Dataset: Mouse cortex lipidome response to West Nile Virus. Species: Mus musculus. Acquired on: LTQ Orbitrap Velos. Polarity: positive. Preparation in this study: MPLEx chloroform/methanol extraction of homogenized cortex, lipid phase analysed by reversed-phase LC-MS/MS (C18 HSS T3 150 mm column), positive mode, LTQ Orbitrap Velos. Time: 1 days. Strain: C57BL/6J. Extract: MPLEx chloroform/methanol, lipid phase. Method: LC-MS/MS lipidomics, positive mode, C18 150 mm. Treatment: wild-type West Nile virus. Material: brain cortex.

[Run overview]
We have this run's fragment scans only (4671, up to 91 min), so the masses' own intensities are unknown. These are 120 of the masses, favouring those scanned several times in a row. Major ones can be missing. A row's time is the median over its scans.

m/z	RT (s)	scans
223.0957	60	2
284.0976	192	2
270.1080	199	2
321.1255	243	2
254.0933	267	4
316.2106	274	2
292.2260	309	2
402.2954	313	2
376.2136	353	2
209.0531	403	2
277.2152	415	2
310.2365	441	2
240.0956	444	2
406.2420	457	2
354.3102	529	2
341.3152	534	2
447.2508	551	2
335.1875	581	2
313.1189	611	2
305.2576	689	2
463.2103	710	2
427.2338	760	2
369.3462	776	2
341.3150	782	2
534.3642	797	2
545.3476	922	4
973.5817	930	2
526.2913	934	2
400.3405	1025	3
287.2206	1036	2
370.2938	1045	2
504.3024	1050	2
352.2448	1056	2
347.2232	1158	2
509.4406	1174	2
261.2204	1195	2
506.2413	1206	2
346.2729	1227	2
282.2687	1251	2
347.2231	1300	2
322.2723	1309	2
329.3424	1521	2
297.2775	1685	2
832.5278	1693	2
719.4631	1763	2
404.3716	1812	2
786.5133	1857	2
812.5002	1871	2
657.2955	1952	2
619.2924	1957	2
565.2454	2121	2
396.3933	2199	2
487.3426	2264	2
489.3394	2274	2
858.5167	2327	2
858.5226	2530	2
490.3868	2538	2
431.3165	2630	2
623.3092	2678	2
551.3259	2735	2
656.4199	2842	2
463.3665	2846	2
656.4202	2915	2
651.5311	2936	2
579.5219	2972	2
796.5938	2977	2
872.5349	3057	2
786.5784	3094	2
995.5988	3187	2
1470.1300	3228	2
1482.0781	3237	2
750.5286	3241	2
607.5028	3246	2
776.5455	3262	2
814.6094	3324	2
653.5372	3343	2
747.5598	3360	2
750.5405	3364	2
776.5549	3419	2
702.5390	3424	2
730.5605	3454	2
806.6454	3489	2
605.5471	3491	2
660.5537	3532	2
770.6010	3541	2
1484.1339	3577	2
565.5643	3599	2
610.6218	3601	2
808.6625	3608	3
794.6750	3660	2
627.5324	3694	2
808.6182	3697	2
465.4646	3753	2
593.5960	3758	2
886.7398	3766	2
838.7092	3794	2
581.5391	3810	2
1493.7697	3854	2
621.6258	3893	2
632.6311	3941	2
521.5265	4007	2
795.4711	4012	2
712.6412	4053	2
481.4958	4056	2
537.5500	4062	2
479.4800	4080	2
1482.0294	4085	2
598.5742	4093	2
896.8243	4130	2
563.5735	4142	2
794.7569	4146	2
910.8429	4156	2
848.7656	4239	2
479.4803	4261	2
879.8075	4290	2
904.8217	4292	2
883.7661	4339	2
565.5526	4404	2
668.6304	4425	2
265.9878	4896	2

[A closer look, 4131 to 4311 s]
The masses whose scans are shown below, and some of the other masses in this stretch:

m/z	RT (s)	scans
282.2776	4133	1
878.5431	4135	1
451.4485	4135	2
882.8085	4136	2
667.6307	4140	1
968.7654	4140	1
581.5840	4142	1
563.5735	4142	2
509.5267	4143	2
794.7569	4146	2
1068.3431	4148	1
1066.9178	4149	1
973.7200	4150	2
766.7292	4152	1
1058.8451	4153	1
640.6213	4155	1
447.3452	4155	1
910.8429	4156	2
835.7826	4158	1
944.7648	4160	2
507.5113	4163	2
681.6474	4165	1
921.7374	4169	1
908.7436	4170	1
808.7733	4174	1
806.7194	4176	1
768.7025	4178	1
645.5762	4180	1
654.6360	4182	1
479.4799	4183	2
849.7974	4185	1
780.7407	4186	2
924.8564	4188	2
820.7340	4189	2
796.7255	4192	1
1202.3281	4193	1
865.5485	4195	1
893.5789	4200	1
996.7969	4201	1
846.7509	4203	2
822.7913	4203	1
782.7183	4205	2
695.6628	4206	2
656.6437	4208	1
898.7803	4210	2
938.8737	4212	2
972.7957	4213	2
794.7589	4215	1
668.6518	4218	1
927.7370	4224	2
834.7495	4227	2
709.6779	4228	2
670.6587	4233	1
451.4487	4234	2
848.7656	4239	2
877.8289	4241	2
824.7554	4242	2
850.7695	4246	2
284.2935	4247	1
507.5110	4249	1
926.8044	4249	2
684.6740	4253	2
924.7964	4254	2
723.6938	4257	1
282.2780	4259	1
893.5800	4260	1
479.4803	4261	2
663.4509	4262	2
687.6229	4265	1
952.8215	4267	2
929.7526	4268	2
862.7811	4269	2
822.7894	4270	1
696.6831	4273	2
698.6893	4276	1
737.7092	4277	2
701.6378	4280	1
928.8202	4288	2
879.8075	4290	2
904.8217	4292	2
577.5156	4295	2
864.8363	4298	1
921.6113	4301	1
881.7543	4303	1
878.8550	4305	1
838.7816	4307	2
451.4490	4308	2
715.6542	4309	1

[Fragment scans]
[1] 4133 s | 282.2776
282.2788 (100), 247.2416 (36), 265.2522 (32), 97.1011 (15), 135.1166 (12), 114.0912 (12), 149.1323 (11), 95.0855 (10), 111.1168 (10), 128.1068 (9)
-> A weak lead: FA 18:1 amide, C18H35NO, [M+H]+.
Fragment ions:
- 95.0855: C7H11+
- 97.1011: C7H13+
- 111.1168: C8H15+
- 114.0912: C6H12NO+
- 128.1068: C7H14NO+
- 135.1166: C10H15+
- 149.1323: C11H17+
- 247.2416: C18H31+ (H2O + NH3 lost)
- 265.2522: C18H33O+ (NH3 lost)
- 282.2788: C18H36NO+ precursor

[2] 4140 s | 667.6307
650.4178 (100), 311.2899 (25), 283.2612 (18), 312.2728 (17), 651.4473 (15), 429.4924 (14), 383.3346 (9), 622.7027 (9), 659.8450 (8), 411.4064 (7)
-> Ion formula C41H83N2O4+; adduct and structure open. A better scan would help confirm this.

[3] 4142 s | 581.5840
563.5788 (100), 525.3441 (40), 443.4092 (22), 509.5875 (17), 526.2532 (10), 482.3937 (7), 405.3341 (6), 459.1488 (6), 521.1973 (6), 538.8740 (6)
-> Best ion formula, uncertain: C38H77O3+.

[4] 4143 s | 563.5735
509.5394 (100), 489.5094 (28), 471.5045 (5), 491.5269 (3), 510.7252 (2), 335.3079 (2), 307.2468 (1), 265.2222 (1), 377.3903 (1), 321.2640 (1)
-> Best ion formula, uncertain: C38H75O2+. This ion alone may not settle the call.

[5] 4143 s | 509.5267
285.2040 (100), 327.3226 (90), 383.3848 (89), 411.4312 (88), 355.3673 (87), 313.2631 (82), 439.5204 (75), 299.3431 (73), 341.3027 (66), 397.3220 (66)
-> Best ion formula, uncertain: C34H69O2+. Much of the strong signal is not assigned to this ion.

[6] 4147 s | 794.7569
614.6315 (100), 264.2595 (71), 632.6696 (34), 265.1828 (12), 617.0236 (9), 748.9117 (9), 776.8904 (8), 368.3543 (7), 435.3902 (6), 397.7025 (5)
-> Best ion formula, uncertain: C50H100NO5+. A better scan would help confirm this.

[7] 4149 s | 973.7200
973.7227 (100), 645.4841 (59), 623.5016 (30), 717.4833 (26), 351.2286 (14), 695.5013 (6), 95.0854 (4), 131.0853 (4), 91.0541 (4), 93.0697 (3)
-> Best ion formula, uncertain: C63H98NaO6+.
Fragment ions:
- 91.0541: C7H7+
- 93.0697: C7H9+
- 95.0854: C7H11+
- 131.0853: C10H11+
- 351.2286: C22H32NaO2+
- 717.4833: C47H66NaO4+
- 973.7227: C63H98NaO6+ precursor

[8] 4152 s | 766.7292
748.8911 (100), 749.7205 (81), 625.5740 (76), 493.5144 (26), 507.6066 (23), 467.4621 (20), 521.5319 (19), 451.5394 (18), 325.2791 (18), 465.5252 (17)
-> Best ion formula, uncertain: C48H96NO5+. A better scan would help confirm this.

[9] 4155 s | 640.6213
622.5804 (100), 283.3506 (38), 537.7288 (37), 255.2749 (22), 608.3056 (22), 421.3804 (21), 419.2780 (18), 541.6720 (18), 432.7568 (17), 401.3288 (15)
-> Best ion formula, uncertain: C40H82NO4+. A better scan would help confirm this.

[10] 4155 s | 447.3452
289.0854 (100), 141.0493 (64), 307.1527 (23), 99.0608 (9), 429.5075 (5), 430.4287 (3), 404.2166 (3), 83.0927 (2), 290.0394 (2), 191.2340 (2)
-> Best ion formula, uncertain: C28H47O4+. A better scan would help confirm this. Much of the strong signal is not assigned to this ion.

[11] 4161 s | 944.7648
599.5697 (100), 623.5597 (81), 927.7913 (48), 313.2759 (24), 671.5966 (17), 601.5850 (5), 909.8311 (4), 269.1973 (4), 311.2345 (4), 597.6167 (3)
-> Ion formula C61H102NO6+; adduct and structure open. A better scan would help confirm this. Much of the strong signal is not assigned to this ion.

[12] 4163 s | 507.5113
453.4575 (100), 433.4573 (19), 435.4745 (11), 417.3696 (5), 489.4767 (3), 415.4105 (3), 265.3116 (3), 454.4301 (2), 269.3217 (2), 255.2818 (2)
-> Best ion formula, uncertain: C34H67O2+. A better scan would help confirm this. Much of the strong signal is not assigned to this ion.

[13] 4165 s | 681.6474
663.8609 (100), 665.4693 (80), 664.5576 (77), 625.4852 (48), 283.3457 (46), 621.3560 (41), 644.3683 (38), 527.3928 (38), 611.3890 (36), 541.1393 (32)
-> Best ion formula, uncertain: C42H85N2O4+. A better scan would help confirm this.

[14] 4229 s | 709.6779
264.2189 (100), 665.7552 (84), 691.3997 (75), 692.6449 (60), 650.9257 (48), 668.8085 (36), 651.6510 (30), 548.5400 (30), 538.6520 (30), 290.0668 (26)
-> Best ion formula, uncertain: C44H89N2O4+.

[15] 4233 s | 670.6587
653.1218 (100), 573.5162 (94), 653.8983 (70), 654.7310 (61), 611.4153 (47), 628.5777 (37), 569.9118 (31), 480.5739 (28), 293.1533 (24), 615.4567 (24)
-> Best ion formula, uncertain: C42H86NO4+. What was isolated is the M+2 isotope of that ion.

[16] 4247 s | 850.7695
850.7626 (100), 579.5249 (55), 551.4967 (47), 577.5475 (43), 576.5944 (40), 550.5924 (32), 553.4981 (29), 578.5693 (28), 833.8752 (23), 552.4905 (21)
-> Best ion formula, uncertain: C53H102NO6+. What was isolated is the M+2 isotope of that ion.

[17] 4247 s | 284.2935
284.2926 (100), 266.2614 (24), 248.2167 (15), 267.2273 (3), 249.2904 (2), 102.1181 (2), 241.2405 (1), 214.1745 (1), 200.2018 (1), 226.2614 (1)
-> Best ion formula, uncertain: C18H38NO+.

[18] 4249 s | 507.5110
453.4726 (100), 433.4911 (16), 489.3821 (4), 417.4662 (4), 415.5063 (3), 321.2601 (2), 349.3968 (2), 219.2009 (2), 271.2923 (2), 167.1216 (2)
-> Best ion formula, uncertain: C34H67O2+. A better scan would help confirm this.

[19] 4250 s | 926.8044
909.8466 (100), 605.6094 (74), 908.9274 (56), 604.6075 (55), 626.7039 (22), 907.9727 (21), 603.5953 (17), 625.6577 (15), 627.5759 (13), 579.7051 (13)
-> Ion formula C59H106NO6+; adduct and structure open. What was isolated is the M+2 isotope of that ion.

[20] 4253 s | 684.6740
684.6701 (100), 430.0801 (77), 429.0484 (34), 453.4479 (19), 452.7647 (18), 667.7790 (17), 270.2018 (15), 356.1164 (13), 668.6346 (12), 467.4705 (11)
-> Likely siloxane background ion. A better scan would help confirm this.

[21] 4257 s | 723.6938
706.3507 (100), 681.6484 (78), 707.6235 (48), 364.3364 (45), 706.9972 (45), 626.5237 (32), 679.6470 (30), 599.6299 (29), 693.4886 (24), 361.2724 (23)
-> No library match. No confident formula. Neutral losses: C3H6 to 681.6484.

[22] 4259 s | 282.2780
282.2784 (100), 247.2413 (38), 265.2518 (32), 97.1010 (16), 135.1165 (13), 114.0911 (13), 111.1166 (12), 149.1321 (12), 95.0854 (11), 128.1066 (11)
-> A weak lead: FA 18:1 amide, C18H35NO, [M+H]+.
Fragment ions:
- 95.0854: C7H11+
- 97.1010: C7H13+
- 111.1166: C8H15+
- 114.0911: C6H12NO+
- 128.1066: C7H14NO+
- 135.1165: C10H15+
- 149.1321: C11H17+
- 247.2413: C18H31+ (H2O + NH3 lost)
- 265.2518: C18H33O+ (NH3 lost)
- 282.2784: C18H36NO+ precursor

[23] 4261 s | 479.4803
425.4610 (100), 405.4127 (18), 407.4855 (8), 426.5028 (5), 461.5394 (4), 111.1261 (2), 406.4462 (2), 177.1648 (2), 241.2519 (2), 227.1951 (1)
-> Best ion formula, uncertain: C32H63O2+. A better scan would help confirm this. Much of the strong signal is not assigned to this ion.

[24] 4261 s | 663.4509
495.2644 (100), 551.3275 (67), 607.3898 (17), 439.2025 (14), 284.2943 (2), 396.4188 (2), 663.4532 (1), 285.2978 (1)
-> Likely Tris(2,4-di-tert-butylphenyl)phosphate, CC(C)(C)c1ccc(OP(=O)(Oc2ccc(C(C)(C)C)cc2C(C)(C)C)Oc2ccc(C(C)(C)C)cc2C(C)(C)C)c(C(C)(C)C)c1 (C42H63O4P, [M+H]+). Likely class: Organic phosphoric acids and derivatives.
Fragment ions:
- 439.2025: C26H32O4P+
- 495.2644: C30H40O4P+
- 551.3275: C34H48O4P+
- 607.3898: C38H56O4P+ (C4H8 lost)
- 663.4532: C42H64O4P+ precursor
Structure candidates for C42H63O4P [M+H]+, most likely first:
- 80% Tris(2,4-di-tert-butylphenyl)phosphate, CC(C)(C)c1ccc(OP(=O)(Oc2ccc(C(C)(C)C)cc2C(C)(C)C)Oc2ccc(C(C)(C)C)cc2C(C)(C)C)c(C(C)(C)C)c1
- 4% tris(3,5-ditert-butylphenyl) phosphate, CC(C)(C)c1cc(OP(=O)(Oc2cc(C(C)(C)C)cc(C(C)(C)C)c2)Oc2cc(C(C)(C)C)cc(C(C)(C)C)c2)cc(C(C)(C)C)c1
- 16% other

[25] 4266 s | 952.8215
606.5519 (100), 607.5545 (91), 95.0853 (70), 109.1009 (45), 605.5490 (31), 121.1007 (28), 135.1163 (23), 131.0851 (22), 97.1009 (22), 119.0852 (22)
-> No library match. No confident formula. Small ions: 135.1163 C10H15+, 131.0851 C10H11+, 121.1007 C9H13+, 119.0852 C9H11+, 109.1009 C8H13+, 97.1009 C7H13+, 95.0853 C7H11+.

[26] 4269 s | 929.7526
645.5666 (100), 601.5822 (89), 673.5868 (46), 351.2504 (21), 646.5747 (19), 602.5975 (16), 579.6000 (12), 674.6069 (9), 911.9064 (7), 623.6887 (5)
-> Ion formula C59H102NaO6+; adduct and structure open. A better scan would help confirm this.

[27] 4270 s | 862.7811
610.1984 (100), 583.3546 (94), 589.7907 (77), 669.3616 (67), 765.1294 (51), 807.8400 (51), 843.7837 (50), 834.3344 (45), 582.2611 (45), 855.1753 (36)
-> Best ion formula, uncertain: C54H104NO6+. A better scan would help confirm this.

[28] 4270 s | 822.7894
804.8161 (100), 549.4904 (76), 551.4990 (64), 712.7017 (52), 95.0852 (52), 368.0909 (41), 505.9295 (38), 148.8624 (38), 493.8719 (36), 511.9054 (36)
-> Best ion formula, uncertain: C52H104NO5+. A better scan would help confirm this.

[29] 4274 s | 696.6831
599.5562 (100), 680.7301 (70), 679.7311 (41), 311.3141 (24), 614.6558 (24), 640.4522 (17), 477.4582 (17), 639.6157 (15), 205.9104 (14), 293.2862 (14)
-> Best ion formula, uncertain: C44H90NO4+.

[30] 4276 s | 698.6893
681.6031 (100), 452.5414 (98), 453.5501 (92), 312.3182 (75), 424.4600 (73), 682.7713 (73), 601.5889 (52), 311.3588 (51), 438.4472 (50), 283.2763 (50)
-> Best ion formula, uncertain: C44H90NO4+. What was isolated is the M+2 isotope of that ion.

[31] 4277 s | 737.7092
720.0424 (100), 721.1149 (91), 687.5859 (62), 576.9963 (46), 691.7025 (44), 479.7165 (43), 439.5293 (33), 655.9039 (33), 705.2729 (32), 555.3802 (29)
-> Ion formula C46H93N2O4+; adduct and structure open. This ion alone may not settle the call.

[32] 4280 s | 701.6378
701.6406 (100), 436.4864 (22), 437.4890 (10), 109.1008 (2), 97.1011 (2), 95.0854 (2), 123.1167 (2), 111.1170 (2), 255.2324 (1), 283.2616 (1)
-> Best ion formula, uncertain: C44H86NaO4+. This ion alone may not settle the call.

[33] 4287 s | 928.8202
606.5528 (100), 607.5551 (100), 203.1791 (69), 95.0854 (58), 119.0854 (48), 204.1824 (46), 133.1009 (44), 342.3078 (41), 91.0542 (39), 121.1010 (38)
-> Best ion formula, uncertain: C59H108NO6+. What was isolated is the M+2 isotope of that ion.

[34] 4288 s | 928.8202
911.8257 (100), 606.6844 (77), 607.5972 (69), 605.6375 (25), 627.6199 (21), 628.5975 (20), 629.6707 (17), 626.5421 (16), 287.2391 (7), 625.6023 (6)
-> Best ion formula, uncertain: C59H108NO6+. What was isolated is the M+2 isotope of that ion.

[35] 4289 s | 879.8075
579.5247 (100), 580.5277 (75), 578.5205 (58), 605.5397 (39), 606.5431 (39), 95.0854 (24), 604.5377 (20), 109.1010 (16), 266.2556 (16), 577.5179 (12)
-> Best ion formula, uncertain: C54H107N2O6+. A better scan would help confirm this.

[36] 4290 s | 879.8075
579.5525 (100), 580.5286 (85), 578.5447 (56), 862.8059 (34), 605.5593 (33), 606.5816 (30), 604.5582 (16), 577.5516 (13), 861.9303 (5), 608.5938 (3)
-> Best ion formula, uncertain: C54H107N2O6+. A better scan would help confirm this.
Fragment ions:
- 577.5516: C38H73O3+
- 580.5286: C36H70NO4+
- 605.5593: C38H73N2O3+
- 606.5816: C39H76NO3+

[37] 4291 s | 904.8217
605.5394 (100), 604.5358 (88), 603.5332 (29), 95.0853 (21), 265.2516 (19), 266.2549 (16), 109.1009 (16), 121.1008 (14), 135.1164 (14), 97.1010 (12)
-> Best ion formula, uncertain: C57H108NO6+. What was isolated is the M+2 isotope of that ion.

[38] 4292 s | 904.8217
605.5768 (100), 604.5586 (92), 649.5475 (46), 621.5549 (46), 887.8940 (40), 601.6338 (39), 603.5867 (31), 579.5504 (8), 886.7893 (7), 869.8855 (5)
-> Best ion formula, uncertain: C57H108NO6+. What was isolated is the M+2 isotope of that ion.

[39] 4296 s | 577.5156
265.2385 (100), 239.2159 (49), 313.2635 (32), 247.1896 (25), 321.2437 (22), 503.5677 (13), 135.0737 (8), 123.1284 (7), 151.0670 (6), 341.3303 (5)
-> Ion formula C37H69O4+; adduct and structure open. A better scan would help confirm this.

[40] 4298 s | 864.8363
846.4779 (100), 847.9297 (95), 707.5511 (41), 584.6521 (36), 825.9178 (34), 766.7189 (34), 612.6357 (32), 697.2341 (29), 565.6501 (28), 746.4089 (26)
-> Best ion formula, uncertain: C55H110NO5+. A better scan would help confirm this.

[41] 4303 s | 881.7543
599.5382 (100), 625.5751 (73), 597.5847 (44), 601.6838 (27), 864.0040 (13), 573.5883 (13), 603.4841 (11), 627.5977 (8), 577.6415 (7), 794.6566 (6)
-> Likely formula C55H102O6 ([M+Na]+, ion C55H102NaO6+). Likely class: Glycerolipids. A better scan would help confirm this.
Fragment ions:
- 625.5751: C39H77O5+

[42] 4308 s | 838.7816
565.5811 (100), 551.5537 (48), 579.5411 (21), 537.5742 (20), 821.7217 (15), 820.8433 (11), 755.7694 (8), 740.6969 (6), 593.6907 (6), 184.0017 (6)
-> Best ion formula, uncertain: C52H104NO6+.

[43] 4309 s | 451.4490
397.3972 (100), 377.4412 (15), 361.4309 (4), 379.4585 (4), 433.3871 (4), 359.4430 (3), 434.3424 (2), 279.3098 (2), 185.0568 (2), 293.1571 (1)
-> Best ion formula, uncertain: C30H59O2+. A better scan would help confirm this. Much of the strong signal is not assigned to this ion.

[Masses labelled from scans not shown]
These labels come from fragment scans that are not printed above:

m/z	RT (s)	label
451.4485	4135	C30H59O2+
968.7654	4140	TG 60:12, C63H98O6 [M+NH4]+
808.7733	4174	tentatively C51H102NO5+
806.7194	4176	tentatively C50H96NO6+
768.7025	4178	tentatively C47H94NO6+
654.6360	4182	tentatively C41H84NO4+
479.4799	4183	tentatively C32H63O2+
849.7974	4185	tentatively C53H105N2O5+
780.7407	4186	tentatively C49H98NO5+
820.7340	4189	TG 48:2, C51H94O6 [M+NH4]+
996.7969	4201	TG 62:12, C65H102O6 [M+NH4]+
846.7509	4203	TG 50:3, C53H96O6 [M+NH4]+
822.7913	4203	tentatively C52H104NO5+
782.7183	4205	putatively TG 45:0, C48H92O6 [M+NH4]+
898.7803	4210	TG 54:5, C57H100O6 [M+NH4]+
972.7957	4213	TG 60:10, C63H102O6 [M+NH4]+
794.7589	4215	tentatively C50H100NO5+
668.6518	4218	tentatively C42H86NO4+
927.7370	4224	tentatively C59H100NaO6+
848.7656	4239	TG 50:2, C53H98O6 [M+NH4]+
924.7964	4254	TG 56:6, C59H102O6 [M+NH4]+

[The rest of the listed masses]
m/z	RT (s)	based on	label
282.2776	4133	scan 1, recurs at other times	tentatively FA 18:1 amide, C18H35NO [M+H]+, usually a lab contaminant (perhaps background, or a peak's tail)
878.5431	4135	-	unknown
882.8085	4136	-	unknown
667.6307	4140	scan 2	probably C41H83N2O4+
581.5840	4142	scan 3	tentatively C38H77O3+
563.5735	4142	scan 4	tentatively C38H75O2+
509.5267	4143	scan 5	tentatively C34H69O2+ (the spectrum may be mixed)
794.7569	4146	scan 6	tentatively C50H100NO5+
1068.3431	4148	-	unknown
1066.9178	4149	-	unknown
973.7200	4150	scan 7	tentatively C63H98NaO6+
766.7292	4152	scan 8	tentatively C48H96NO5+
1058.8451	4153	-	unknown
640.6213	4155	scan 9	tentatively C40H82NO4+
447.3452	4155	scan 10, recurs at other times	tentatively C28H47O4+ (the spectrum may be mixed) (perhaps background, or a peak's tail)
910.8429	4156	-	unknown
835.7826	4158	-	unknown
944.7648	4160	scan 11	probably C61H102NO6+ (the spectrum may be mixed)
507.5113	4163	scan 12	tentatively C34H67O2+ (the spectrum may be mixed)
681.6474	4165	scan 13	tentatively C42H85N2O4+
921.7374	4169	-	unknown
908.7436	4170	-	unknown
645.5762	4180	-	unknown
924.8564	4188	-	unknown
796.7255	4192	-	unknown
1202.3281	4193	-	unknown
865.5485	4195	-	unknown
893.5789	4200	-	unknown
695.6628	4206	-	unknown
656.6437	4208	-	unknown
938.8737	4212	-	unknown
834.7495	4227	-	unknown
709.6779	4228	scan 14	tentatively C44H89N2O4+
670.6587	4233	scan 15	perhaps an isotope peak of C42H86NO4+
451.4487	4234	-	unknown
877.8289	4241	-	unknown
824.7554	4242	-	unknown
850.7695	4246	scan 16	perhaps an isotope peak of C53H102NO6+
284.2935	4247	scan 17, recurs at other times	tentatively C18H38NO+ (perhaps background, or a peak's tail)
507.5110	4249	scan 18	tentatively C34H67O2+
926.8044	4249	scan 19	perhaps an isotope peak of C59H106NO6+
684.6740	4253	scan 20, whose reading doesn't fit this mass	unknown
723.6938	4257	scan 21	unknown
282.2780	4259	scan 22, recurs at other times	tentatively FA 18:1 amide, C18H35NO [M+H]+, usually a lab contaminant (perhaps background, or a peak's tail)
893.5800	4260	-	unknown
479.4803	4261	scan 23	tentatively C32H63O2+ (the spectrum may be mixed)
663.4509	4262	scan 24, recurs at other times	likely Tris(2,4-di-tert-butylphenyl)phosphate, C42H63O4P [M+H]+, usually a lab contaminant (perhaps background, or a peak's tail)
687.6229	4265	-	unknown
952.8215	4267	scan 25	unknown
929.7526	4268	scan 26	probably C59H102NaO6+
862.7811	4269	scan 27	tentatively C54H104NO6+
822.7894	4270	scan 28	tentatively C52H104NO5+
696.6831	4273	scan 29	tentatively C44H90NO4+
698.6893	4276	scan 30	perhaps an isotope peak of C44H90NO4+
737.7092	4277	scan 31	probably C46H93N2O4+
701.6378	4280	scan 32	tentatively C44H86NaO4+
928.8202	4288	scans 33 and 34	perhaps an isotope peak of C59H108NO6+
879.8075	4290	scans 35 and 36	tentatively C54H107N2O6+
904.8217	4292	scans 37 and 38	perhaps an isotope peak of C57H108NO6+
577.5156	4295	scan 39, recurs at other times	probably C37H69O4+ (perhaps background, or a peak's tail)
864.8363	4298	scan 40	tentatively C55H110NO5+
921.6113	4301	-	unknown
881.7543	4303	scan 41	probably C55H102O6 [M+Na]+
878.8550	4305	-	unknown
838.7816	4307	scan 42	tentatively C52H104NO6+
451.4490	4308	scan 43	tentatively C30H59O2+ (the spectrum may be mixed)
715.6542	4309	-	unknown